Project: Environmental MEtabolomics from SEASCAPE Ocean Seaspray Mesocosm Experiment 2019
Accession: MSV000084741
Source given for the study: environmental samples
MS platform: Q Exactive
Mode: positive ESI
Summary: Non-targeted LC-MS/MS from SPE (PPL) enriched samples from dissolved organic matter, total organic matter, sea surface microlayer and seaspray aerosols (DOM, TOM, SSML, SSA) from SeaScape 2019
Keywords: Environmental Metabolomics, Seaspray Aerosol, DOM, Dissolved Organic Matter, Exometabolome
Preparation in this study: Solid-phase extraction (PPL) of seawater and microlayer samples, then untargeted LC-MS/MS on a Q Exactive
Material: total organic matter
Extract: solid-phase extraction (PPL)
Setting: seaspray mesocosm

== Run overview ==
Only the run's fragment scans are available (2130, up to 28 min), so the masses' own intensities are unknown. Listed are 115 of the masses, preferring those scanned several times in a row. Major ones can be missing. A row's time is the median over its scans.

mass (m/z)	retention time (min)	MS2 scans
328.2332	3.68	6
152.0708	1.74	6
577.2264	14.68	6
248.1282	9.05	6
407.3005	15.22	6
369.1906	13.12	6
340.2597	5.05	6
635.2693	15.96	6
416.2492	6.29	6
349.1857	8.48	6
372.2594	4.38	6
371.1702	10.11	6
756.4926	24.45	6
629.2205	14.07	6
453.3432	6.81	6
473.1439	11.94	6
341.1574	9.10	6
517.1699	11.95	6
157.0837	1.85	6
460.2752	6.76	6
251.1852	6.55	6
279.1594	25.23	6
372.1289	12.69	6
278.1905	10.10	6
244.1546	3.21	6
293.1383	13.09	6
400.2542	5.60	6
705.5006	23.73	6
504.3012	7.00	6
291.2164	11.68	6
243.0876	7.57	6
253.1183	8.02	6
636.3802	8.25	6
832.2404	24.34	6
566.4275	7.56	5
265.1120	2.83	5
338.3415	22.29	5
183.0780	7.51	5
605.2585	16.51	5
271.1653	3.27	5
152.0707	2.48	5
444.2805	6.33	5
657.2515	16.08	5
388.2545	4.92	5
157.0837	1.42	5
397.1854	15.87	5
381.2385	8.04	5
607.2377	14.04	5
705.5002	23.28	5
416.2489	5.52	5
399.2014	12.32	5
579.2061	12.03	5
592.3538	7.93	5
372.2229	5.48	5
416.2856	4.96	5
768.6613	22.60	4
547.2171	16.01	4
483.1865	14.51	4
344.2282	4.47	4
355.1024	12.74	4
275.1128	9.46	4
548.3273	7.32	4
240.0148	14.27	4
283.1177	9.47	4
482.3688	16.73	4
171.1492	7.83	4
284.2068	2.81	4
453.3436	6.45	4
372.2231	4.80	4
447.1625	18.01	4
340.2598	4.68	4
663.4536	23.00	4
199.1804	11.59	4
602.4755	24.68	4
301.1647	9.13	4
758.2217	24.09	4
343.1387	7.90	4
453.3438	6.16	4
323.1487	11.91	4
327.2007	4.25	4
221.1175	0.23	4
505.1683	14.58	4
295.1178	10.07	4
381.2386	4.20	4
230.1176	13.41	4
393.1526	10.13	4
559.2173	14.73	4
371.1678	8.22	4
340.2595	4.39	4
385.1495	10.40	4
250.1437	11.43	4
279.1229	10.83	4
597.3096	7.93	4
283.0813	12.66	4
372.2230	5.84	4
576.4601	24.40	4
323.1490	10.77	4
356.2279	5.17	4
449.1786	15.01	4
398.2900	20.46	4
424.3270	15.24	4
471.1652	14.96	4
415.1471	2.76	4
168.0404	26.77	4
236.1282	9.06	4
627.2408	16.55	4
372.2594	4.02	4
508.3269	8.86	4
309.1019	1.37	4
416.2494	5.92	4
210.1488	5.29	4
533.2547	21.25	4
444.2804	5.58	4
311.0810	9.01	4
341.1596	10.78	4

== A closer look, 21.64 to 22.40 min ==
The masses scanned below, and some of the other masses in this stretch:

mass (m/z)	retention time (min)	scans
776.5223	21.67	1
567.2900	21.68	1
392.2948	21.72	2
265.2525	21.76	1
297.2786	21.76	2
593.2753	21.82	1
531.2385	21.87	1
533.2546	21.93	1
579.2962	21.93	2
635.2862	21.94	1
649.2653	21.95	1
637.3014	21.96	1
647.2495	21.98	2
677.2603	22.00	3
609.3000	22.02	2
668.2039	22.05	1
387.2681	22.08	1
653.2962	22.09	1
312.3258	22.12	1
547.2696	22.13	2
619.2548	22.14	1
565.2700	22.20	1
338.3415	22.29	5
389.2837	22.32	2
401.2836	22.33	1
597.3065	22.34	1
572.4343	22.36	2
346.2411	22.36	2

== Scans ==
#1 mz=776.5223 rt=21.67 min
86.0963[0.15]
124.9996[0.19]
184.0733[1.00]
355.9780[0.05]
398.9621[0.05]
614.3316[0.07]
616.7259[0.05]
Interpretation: Level 3: PC 36:7 | C44H74NO8P | [M+H]+. Only the total of carbons and double bonds is known.
Peak formulas, by exact mass:
- 86.0963 C5H12N+
- 124.9996 C2H6O4P+
- 184.0733 C5H15NO4P+

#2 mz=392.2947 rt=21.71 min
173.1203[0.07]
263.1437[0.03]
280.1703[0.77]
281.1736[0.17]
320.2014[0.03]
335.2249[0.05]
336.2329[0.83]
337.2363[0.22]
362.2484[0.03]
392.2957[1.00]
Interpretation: C27H38NO+; most likely C27H37NO as [M+H]+. No structure assigned.
Peak formulas, by exact mass:
- 280.1703 C19H22NO+
- 336.2329 C23H30NO+ (C4H8 lost)
- 392.2957 C27H38NO+ (precursor)

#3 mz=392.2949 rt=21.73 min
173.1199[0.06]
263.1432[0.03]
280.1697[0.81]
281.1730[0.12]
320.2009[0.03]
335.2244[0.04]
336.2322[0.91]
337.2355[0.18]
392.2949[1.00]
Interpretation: C27H38NO+; most likely C27H37NO as [M+H]+. No structure assigned.
Peak formulas, by exact mass:
- 280.1697 C19H22NO+
- 336.2322 C23H30NO+ (C4H8 lost)
- 392.2949 C27H38NO+ (precursor)

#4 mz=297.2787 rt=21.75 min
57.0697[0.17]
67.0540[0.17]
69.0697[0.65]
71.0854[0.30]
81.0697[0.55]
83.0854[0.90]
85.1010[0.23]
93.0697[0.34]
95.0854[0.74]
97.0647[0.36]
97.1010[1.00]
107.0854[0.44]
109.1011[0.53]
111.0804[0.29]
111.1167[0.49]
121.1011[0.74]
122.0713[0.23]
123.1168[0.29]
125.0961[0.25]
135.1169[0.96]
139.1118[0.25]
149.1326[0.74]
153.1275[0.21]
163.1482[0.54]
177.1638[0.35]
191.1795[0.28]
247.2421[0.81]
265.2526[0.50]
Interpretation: A weak lead: FA 18:1 methyl ester, C19H36O2, [M+H]+.
Peak formulas, by exact mass:
- 57.0697 C4H9+
- 67.0540 C5H7+
- 69.0697 C5H9+
- 71.0854 C5H11+
- 81.0697 C6H9+
- 83.0854 C6H11+
- 85.1010 C6H13+
- 93.0697 C7H9+
- 95.0854 C7H11+
- 97.0647 C6H9O+
- 97.1010 C7H13+
- 107.0854 C8H11+
- 109.1011 C8H13+
- 111.0804 C7H11O+
- 111.1167 C8H15+
- 121.1011 C9H13+
- 123.1168 C9H15+
- 125.0961 C8H13O+
- 135.1169 C10H15+
- 139.1118 C9H15O+
- 149.1326 C11H17+
- 153.1275 C10H17O+
- 163.1482 C12H19+
- 247.2421 C18H31+
- 265.2526 C18H33O+ (CH4O lost)

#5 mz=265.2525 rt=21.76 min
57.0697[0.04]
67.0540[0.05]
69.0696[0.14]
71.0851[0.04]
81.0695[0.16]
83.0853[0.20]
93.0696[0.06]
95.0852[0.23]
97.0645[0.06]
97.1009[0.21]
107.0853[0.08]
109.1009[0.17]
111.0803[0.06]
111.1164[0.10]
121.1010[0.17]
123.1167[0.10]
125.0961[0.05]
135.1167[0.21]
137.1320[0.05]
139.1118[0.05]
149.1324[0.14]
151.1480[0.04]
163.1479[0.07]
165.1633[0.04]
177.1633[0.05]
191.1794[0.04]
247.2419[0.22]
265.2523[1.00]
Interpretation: The ion is C18H33O+.
Peak formulas, by exact mass:
- 57.0697 C4H9+
- 67.0540 C5H7+
- 69.0696 C5H9+
- 71.0851 C5H11+
- 81.0695 C6H9+
- 83.0853 C6H11+
- 93.0696 C7H9+
- 95.0852 C7H11+
- 97.0645 C6H9O+
- 97.1009 C7H13+
- 107.0853 C8H11+
- 109.1009 C8H13+
- 111.0803 C7H11O+
- 111.1164 C8H15+
- 121.1010 C9H13+
- 123.1167 C9H15+
- 125.0961 C8H13O+
- 135.1167 C10H15+
- 137.1320 C10H17+
- 139.1118 C9H15O+
- 149.1324 C11H17+
- 151.1480 C11H19+
- 163.1479 C12H19+
- 165.1633 C12H21+
- 177.1633 C13H21+ (C5H12O lost)
- 191.1794 C14H23+ (C4H10O lost)
- 247.2419 C18H31+ (H2O lost)
- 265.2523 C18H33O+ (precursor)

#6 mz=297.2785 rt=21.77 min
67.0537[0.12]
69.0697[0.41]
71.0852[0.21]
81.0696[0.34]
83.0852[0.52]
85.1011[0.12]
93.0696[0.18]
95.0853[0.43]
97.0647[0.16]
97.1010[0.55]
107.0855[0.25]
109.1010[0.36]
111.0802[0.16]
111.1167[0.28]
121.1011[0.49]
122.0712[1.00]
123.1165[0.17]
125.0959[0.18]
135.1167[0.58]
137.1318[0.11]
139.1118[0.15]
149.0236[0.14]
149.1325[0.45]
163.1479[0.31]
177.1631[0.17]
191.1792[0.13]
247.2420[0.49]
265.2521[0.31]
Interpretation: The ion is C19H37O2+.
Peak formulas, by exact mass:
- 67.0537 C5H7+
- 69.0697 C5H9+
- 71.0852 C5H11+
- 81.0696 C6H9+
- 83.0852 C6H11+
- 85.1011 C6H13+
- 93.0696 C7H9+
- 95.0853 C7H11+
- 97.0647 C6H9O+
- 97.1010 C7H13+
- 107.0855 C8H11+
- 109.1010 C8H13+
- 111.0802 C7H11O+
- 111.1167 C8H15+
- 121.1011 C9H13+
- 123.1165 C9H15+
- 125.0959 C8H13O+
- 135.1167 C10H15+
- 137.1318 C10H17+
- 139.1118 C9H15O+
- 149.1325 C11H17+
- 163.1479 C12H19+
- 247.2420 C18H31+
- 265.2521 C18H33O+ (CH4O lost)

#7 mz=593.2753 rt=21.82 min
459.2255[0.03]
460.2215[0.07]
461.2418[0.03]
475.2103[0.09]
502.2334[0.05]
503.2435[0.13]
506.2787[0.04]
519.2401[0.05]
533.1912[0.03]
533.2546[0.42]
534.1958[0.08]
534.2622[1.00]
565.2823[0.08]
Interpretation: Tentative composition C35H37N4O5+.
Peak formulas, by exact mass:
- 502.2334 C29H32N3O5+ (C6H5N lost)
- 503.2435 C32H31N4O2+ (C3H6O3 lost)
- 506.2787 C33H36N3O2+ (C2HNO3 lost)
- 533.2546 C33H33N4O3+ (C2H4O2 lost)
- 565.2823 C34H37N4O4+ (CO lost)

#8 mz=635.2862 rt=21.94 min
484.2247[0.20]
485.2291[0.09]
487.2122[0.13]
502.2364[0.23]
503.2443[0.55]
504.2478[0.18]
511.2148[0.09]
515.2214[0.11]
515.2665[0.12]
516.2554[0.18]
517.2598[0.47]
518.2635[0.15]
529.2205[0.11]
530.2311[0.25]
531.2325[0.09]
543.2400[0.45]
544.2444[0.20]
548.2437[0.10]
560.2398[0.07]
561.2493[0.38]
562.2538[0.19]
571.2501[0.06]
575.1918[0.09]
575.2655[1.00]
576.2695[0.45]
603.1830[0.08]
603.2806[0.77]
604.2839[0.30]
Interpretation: Tentative composition C37H39N4O6+.
Peak formulas, by exact mass:
- 503.2443 C32H31N4O2+
- 515.2214 C35H31O4+
- 529.2205 C30H31N3O6+•
- 543.2400 C34H31N4O3+ (C3H8O3 lost)
- 548.2437 C35H34NO5+ (C2H5N3O lost)
- 561.2493 C34H33N4O4+ (C3H6O2 lost)
- 575.2655 C35H35N4O4+ (C2H4O2 lost)

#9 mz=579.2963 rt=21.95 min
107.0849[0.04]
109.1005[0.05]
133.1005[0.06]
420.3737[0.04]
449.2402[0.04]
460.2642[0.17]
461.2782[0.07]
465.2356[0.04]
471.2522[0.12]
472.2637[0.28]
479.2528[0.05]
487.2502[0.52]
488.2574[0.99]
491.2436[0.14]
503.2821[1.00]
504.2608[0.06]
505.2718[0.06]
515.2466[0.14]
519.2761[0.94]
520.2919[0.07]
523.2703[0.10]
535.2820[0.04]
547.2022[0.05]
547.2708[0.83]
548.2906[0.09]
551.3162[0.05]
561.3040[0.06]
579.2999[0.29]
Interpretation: Precursor loses CH4O to 547.2708, C2H4O2 to 519.2761.

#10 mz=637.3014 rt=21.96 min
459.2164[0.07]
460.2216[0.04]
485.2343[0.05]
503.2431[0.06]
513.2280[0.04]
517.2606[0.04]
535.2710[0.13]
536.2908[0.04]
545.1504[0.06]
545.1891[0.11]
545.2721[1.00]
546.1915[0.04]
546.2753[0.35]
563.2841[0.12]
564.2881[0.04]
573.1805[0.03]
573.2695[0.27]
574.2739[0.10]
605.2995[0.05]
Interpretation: The ion is C37H41N4O6+. This scan alone may not settle the call.

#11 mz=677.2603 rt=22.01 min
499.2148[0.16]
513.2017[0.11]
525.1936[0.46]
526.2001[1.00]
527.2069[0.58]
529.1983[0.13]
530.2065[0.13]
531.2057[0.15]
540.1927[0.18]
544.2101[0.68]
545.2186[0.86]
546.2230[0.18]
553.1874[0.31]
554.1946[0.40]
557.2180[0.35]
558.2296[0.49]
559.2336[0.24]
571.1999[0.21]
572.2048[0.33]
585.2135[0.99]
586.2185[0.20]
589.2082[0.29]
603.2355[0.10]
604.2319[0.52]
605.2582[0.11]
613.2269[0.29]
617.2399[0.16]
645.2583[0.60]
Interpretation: Precursor loses C2H4O2 to 617.2399, C5H8O4 to 545.2186.

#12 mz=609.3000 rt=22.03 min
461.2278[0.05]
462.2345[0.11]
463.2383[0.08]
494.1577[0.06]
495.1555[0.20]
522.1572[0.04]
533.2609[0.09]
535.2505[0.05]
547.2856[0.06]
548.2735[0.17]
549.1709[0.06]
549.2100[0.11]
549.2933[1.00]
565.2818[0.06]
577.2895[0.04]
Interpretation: Unassigned.

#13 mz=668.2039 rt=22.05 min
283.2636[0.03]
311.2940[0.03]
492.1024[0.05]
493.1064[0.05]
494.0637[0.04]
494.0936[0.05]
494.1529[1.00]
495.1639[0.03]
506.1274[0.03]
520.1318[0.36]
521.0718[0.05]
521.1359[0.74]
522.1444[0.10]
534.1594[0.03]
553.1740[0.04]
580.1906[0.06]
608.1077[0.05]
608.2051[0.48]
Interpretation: Ranked ion formulas (unconfirmed): C34H35N3NaO8S+, score 0.12.

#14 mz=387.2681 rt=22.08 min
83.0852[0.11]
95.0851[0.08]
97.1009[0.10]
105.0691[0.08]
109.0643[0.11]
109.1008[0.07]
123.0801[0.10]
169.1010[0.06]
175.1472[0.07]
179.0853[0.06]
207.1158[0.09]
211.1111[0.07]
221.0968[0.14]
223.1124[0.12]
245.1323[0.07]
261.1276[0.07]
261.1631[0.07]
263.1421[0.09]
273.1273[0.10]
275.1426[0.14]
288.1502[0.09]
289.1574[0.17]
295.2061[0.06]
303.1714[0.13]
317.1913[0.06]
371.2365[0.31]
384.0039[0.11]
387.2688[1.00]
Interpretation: Fragments with one fitting formula: 169.1010 C13H13+, 123.0801 C8H11O+, 109.1008 C8H13+, 109.0643 C7H9O+, 97.1009 C7H13+, 95.0851 C7H11+, 83.0852 C6H11+.

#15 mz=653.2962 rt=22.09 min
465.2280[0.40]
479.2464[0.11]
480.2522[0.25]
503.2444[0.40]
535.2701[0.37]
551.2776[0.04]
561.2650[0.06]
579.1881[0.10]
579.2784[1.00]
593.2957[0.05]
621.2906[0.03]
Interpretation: C37H41N4O7+; most likely C37H40N4O7 as [M+H]+. No structure assigned. This scan alone may not settle the call.
Peak formulas, by exact mass:
- 479.2464 C32H33NO3+•
- 503.2444 C32H31N4O2+

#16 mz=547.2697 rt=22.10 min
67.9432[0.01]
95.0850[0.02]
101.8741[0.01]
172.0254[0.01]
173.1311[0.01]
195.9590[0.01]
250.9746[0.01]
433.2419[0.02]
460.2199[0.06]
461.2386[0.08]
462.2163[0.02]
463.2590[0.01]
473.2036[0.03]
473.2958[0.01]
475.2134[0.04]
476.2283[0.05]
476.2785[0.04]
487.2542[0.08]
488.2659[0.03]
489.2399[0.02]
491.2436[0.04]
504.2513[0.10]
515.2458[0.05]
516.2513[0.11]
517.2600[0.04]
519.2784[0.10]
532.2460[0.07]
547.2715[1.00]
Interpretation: Precursor loses CH2O to 517.2600. Fragments with one fitting formula: 95.0850 C7H11+.

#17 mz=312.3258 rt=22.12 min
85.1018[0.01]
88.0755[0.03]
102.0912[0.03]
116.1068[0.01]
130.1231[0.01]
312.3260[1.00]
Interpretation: C20H42NO+; most likely C20H41NO as [M+H]+. No structure assigned.
Candidates for C20H41NO [M+H]+, with the chance of each:
- Icosanamide, CCCCCCCCCCCCCCCCCCCC(N)=O 0.28
- other 0.72
Peak formulas, by exact mass:
- 85.1018 C6H13+
- 88.0755 C4H10NO+
- 102.0912 C5H12NO+
- 116.1068 C6H14NO+
- 130.1231 C7H16NO+
- 312.3260 C20H42NO+ (precursor)

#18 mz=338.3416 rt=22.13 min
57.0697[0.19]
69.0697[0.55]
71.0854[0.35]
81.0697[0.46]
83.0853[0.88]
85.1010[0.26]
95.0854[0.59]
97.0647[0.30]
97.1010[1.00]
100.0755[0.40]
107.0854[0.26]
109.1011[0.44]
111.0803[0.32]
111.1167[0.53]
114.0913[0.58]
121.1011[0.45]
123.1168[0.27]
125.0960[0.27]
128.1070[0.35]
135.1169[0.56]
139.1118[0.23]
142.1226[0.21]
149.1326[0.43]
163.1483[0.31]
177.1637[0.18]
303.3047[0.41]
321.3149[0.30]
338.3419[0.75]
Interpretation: C22H44NO+; most likely C22H43NO as [M+H]+. No structure assigned.
Peak formulas, by exact mass:
- 57.0697 C4H9+
- 69.0697 C5H9+
- 71.0854 C5H11+
- 81.0697 C6H9+
- 83.0853 C6H11+
- 85.1010 C6H13+
- 95.0854 C7H11+
- 97.0647 C6H9O+
- 97.1010 C7H13+
- 100.0755 C5H10NO+
- 107.0854 C8H11+
- 109.1011 C8H13+
- 111.0803 C7H11O+
- 111.1167 C8H15+
- 114.0913 C6H12NO+
- 121.1011 C9H13+
- 123.1168 C9H15+
- 125.0960 C8H13O+
- 128.1070 C7H14NO+
- 135.1169 C10H15+
- 139.1118 C9H15O+
- 142.1226 C8H16NO+
- 149.1326 C11H17+
- 163.1483 C12H19+
- 177.1637 C13H21+
- 303.3047 C22H39+ (H2O + NH3 lost)
- 321.3149 C22H41O+ (NH3 lost)
- 338.3419 C22H44NO+ (precursor)

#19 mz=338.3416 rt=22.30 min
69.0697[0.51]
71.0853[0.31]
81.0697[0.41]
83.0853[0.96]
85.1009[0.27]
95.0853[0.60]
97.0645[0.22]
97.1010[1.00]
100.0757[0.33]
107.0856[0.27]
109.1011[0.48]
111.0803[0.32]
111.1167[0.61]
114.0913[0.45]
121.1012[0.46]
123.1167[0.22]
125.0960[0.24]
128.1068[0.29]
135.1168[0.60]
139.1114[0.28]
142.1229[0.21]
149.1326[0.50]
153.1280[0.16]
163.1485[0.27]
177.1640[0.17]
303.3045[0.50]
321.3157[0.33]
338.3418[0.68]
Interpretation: A weak lead: FA 22:1 amide, C22H43NO, [M+H]+.
Peak formulas, by exact mass:
- 69.0697 C5H9+
- 71.0853 C5H11+
- 81.0697 C6H9+
- 83.0853 C6H11+
- 85.1009 C6H13+
- 95.0853 C7H11+
- 97.0645 C6H9O+
- 97.1010 C7H13+
- 100.0757 C5H10NO+
- 107.0856 C8H11+
- 109.1011 C8H13+
- 111.0803 C7H11O+
- 111.1167 C8H15+
- 114.0913 C6H12NO+
- 121.1012 C9H13+
- 123.1167 C9H15+
- 125.0960 C8H13O+
- 128.1068 C7H14NO+
- 135.1168 C10H15+
- 139.1114 C9H15O+
- 142.1229 C8H16NO+
- 149.1326 C11H17+
- 153.1280 C10H17O+
- 163.1485 C12H19+
- 177.1640 C13H21+
- 303.3045 C22H39+ (H2O + NH3 lost)
- 321.3157 C22H41O+ (NH3 lost)
- 338.3418 C22H44NO+ (precursor)

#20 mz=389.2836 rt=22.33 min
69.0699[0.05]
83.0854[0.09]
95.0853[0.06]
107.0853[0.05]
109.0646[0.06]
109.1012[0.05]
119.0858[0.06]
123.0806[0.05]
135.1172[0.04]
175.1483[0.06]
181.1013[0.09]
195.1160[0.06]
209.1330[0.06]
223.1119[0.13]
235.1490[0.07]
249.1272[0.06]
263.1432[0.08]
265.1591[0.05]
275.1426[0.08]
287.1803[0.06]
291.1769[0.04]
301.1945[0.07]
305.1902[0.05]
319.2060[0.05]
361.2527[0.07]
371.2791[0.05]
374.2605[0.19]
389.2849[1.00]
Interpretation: Tentative composition C28H37O+. This ion alone may not settle the call.
Peak formulas, by exact mass:
- 69.0699 C5H9+
- 83.0854 C6H11+
- 95.0853 C7H11+
- 107.0853 C8H11+
- 109.0646 C7H9O+
- 109.1012 C8H13+
- 119.0858 C9H11+
- 123.0806 C8H11O+
- 135.1172 C10H15+
- 175.1483 C13H19+
- 181.1013 C14H13+
- 195.1160 C15H15+
- 209.1330 C16H17+
- 223.1119 C16H15O+
- 235.1490 C18H19+
- 249.1272 C18H17O+
- 263.1432 C19H19O+
- 265.1591 C19H21O+
- 275.1426 C20H19O+
- 287.1803 C22H23+
- 301.1945 C23H25+ (C5H12O lost)
- 305.1902 C22H25O+ (C6H12 lost)
- 319.2060 C23H27O+ (C5H10 lost)
- 361.2527 C26H33O+ (C2H4 lost)
- 374.2605 C27H34O+•
- 389.2849 C28H37O+ (precursor)

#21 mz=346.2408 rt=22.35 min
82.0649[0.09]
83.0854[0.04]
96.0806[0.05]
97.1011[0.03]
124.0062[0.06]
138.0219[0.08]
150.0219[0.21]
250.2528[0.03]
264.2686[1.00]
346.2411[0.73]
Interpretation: The ion is C18H36NO3S+.
Peak formulas, by exact mass:
- 82.0649 C5H8N+
- 96.0806 C6H10N+
- 124.0062 C2H6NO3S+
- 138.0219 C3H8NO3S+
- 150.0219 C4H8NO3S+
- 264.2686 C18H34N+ (H2O3S lost)
- 346.2411 C18H36NO3S+ (precursor)

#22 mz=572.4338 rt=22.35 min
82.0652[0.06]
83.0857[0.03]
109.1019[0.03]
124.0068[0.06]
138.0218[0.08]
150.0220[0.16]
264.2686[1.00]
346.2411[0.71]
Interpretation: C32H62NO5S+; most likely C32H61NO5S as [M+H]+. No structure assigned.
Candidates, with the chance of each:
- CCCCC=CCCCCCCCC(=O)NC(CS(=O)(=O)O)C(O)C=CCCCCCCCCCCCCC as [M+H]+ 0.43
- CCCCCCCCCCCCCC=CC(O)C(CS(=O)(=O)O)NC(=O)C(O)CCCCCCCCCCCC as [M+H-H2O]+ 0.08
- other 0.49
Peak formulas, by exact mass:
- 82.0652 C5H8N+
- 124.0068 C2H6NO3S+
- 138.0218 C3H8NO3S+
- 150.0220 C4H8NO3S+
- 264.2686 C18H34N+
- 346.2411 C18H36NO3S+

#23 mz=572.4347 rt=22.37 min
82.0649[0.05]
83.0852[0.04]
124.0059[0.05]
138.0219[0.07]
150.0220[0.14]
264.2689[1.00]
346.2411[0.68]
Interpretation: C32H62NO5S+; most likely C32H61NO5S as [M+H]+. No structure assigned.
Candidates, with the chance of each:
- CCCCC=CCCCCCCCC(=O)NC(CS(=O)(=O)O)C(O)C=CCCCCCCCCCCCCC as [M+H]+ 0.43
- CCCCCCCCCCCCCC=CC(O)C(CS(=O)(=O)O)NC(=O)C(O)CCCCCCCCCCCC as [M+H-H2O]+ 0.08
- other 0.49
Peak formulas, by exact mass:
- 82.0649 C5H8N+
- 124.0059 C2H6NO3S+
- 138.0219 C3H8NO3S+
- 150.0220 C4H8NO3S+
- 264.2689 C18H34N+
- 346.2411 C18H36NO3S+

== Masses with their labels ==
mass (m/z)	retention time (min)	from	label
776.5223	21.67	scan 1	PC 36:7, C44H74NO8P [M+H]+
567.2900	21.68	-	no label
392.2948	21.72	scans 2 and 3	probably C27H37NO [M+H]+
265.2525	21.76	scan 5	C18H33O+
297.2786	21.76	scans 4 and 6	tentatively FA 18:1 methyl ester, C19H36O2 [M+H]+
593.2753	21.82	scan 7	tentatively C35H37N4O5+
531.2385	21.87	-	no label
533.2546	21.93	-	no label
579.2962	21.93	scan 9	no label
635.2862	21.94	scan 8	tentatively C37H39N4O6+
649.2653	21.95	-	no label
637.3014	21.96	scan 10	probably C37H41N4O6+
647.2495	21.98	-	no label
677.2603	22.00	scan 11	no label
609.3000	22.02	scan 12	no label
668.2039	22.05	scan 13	no label
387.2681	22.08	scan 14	no label
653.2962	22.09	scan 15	probably C37H40N4O7 [M+H]+
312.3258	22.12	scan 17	probably C20H41NO [M+H]+
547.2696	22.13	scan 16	no label
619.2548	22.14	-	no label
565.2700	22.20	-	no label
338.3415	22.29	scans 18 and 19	tentatively FA 22:1 amide, C22H43NO [M+H]+, usually a lab contaminant
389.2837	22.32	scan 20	tentatively C28H37O+
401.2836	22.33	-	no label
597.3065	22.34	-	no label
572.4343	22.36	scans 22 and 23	probably C32H61NO5S [M+H]+
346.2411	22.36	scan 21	C18H36NO3S+